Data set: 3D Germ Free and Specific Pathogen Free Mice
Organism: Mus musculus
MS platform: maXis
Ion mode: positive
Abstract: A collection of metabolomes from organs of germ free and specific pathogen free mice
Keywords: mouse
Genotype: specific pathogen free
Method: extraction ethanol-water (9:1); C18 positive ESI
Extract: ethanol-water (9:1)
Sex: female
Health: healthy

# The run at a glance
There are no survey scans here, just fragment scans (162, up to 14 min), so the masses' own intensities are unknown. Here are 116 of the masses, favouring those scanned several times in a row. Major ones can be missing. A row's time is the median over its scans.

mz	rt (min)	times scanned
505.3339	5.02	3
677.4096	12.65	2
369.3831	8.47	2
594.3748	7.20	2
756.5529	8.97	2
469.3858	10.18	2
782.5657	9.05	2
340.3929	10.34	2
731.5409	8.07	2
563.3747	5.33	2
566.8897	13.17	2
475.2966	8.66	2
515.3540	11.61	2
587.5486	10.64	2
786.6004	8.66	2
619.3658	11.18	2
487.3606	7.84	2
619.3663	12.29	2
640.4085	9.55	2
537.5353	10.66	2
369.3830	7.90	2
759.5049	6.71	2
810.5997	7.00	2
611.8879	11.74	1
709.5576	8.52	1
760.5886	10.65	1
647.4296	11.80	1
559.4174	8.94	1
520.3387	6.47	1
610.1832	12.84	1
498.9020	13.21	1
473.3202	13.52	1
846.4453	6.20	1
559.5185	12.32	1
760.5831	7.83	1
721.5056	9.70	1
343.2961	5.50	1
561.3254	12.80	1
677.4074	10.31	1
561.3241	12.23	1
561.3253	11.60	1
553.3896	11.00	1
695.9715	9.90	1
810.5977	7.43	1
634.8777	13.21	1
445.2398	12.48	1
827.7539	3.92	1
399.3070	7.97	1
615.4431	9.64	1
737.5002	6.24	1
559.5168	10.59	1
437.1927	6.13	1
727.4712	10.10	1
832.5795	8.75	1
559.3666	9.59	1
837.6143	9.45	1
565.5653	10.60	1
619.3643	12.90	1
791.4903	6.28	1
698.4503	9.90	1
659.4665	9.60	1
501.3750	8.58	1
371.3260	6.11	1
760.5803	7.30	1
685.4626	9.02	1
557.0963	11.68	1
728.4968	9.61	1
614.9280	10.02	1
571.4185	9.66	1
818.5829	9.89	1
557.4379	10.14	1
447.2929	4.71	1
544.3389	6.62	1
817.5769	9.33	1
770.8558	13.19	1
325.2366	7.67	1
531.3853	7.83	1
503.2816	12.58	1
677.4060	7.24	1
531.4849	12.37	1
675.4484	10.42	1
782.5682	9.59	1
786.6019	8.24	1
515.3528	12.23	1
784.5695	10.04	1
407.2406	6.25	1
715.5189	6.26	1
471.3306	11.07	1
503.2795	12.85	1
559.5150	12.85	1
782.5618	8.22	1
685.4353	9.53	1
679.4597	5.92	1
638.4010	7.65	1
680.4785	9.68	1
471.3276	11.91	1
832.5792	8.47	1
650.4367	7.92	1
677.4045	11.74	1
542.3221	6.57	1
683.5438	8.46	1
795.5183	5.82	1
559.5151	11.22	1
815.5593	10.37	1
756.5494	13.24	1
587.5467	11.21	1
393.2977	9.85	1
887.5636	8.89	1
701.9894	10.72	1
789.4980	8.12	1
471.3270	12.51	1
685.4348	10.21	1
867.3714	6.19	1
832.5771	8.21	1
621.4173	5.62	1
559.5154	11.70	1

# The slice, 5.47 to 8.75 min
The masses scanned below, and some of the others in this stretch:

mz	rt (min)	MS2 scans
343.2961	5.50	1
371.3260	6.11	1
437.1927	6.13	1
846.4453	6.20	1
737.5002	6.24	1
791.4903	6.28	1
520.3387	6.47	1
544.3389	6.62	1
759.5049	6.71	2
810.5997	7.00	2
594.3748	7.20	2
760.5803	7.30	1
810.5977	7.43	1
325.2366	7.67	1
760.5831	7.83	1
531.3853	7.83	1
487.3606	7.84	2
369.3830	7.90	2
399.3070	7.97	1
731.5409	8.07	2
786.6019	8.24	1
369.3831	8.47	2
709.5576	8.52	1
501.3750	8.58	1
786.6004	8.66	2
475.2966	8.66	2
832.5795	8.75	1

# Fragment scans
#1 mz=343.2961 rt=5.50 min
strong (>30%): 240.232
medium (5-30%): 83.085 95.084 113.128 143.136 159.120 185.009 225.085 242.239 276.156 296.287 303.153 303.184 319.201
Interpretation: The ion is C19H39N2O3+. Confidence 0.97. Class: Carboxylic acids and derivatives.
Fragment ions:
  83.085 C6H11+
  240.232 C15H30NO+

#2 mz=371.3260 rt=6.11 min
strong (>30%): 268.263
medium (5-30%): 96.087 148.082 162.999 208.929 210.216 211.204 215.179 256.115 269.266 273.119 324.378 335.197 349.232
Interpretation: The ion is C21H43N2O3+. Confidence 0.94.
Fragment ions:
  211.204 C14H27O+
  268.263 C17H34NO+

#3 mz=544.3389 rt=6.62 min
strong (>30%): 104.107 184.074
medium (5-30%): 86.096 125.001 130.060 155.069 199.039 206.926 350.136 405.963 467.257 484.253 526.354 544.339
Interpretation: [M+H]+ of LPC 20:4, C28H50NO7P (rule-based lipid annotation).
Fragment ions:
  86.096 C5H12N+
  104.107 C5H14NO+
  125.001 C2H6O4P+
  184.074 C5H15NO4P+
  199.039 C12H7O3+
  350.136 C14H25NO7P+
  467.257 C25H40O6P+
  544.339 precursor

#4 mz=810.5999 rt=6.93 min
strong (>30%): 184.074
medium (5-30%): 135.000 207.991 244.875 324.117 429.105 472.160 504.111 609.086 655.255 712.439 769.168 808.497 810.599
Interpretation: Lipid: PC 38:4 (C46H84NO8P, [M+H]+). Sum composition; the individual chains are not resolved.
Fragment ions:
  184.074 C5H15NO4P+
  207.991 C9H5O4P+•
  810.599 precursor

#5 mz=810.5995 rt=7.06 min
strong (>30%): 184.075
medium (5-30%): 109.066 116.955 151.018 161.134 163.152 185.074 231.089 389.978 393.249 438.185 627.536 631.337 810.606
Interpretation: [M+H]+ of PC 38:4, C46H84NO8P (rule-based lipid annotation).
Fragment ions:
  109.066 C7H9O+
  184.075 C12H10NO+
  627.536 C41H71O4+
  810.606 precursor

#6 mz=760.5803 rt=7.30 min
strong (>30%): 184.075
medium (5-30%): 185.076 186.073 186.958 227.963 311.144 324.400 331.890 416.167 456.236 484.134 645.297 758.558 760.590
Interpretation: phosphatidylcholine; PC 34:1; C42H82NO8P; [M+H]+.
Fragment ions:
  184.075 C12H10NO+
  760.590 precursor

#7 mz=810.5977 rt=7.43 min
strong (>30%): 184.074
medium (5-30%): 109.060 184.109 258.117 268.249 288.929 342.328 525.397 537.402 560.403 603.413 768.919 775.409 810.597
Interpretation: PC 38:4, C46H84NO8P, [M+H]+; phosphatidylcholine by its class-specific fragments.
Fragment ions:
  184.074 C5H15NO4P+
  810.597 precursor

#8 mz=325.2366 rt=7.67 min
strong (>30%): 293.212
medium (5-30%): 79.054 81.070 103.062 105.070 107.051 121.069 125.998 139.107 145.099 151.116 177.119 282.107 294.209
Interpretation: The ion is C19H33O4+. Confidence 0.92.
Fragment ions:
  79.054 C6H7+
  81.070 C6H9+
  105.070 C8H9+
  293.212 C18H29O3+ (CH4O lost)

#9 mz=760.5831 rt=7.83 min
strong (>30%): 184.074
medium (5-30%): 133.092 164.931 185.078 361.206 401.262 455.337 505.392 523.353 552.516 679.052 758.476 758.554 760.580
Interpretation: Fragments are those of a phosphatidylcholine. Mass fits PC 34:1, C42H82NO8P, as [M+H]+. Only the total of carbons and double bonds is known.
Fragment ions:
  184.074 C5H15NO4P+
  760.580 precursor

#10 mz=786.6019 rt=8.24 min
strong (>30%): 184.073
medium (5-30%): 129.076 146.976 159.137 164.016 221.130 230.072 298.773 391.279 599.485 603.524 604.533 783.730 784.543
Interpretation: [M+H]+ of PC 36:2, C44H84NO8P (rule-based lipid annotation).
Fragment ions:
  159.137 C9H19O2+
  184.073 C5H15NO4P+
  221.130 C10H22O3P+

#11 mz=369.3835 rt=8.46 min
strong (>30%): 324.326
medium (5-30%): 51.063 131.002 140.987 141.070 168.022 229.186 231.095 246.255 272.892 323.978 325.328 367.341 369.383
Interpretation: The ion is C23H49N2O+. Confidence 0.91.
Structure candidates for C23H48N2O [M+H]+, most likely first:
  Stearamidopropyl dimethylamine, CCCCCCCCCCCCCCCCCC(=O)NCCCN(C)C, p=0.46
  N-[3-(dimethylamino)propyl]-16-methylheptadecanamide, CC(C)CCCCCCCCCCCCCCC(=O)NCCCN(C)C, p=0.13
  N-[1-(dimethylamino)propan-2-yl]octadecanamide, CCCCCCCCCCCCCCCCCC(=O)NC(C)CN(C)C, p=0.04
  other, p=0.37
Fragment ions:
  324.326 C21H42NO+ (C2H7N lost)
  369.383 precursor

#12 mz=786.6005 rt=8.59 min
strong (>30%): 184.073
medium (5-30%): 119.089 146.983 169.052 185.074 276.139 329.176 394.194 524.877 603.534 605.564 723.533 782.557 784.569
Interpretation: The ion is C44H85NO8P+. Confidence 1.00.
Fragment ions:
  146.983 C4H4O4P+
  184.073 C5H15NO4P+
  276.139 C19H18NO+
  329.176 C20H25O4+
  603.534 C39H71O4+
  723.533 C42H76O7P+

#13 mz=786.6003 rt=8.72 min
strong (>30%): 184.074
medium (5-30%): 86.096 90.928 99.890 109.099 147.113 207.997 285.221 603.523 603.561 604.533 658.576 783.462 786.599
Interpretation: The ion is C44H85NO8P+. Confidence 1.00. Class: Glycerophospholipids.
Fragment ions:
  86.096 C5H12N+
  184.074 C5H15NO4P+
  285.221 C20H29O+
  604.533 C38H70NO4+
  658.576 C42H76NO4+
  786.599 precursor

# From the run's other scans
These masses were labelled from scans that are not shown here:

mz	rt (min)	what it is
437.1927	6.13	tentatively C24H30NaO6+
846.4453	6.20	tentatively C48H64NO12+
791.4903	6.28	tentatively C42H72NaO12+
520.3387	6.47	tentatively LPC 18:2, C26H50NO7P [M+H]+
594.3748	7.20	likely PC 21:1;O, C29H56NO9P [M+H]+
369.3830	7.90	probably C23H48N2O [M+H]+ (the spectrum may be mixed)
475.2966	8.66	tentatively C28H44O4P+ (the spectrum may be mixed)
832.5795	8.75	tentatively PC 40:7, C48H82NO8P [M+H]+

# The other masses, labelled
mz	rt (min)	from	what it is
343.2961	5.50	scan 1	C19H39N2O3+
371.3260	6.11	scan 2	C21H43N2O3+
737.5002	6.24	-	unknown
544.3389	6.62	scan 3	LPC 20:4, C28H50NO7P [M+H]+
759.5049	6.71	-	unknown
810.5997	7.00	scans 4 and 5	PC 38:4, C46H84NO8P [M+H]+
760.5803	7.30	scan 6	PC 34:1, C42H82NO8P [M+H]+
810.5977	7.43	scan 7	PC 38:4, C46H84NO8P [M+H]+
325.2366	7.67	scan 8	C19H33O4+
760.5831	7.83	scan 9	PC 34:1, C42H82NO8P [M+H]+
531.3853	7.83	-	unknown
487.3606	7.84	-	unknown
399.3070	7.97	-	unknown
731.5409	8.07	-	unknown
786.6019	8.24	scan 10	PC 36:2, C44H84NO8P [M+H]+
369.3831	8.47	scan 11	C23H49N2O+
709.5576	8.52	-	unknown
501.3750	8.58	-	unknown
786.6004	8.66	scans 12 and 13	C44H85NO8P+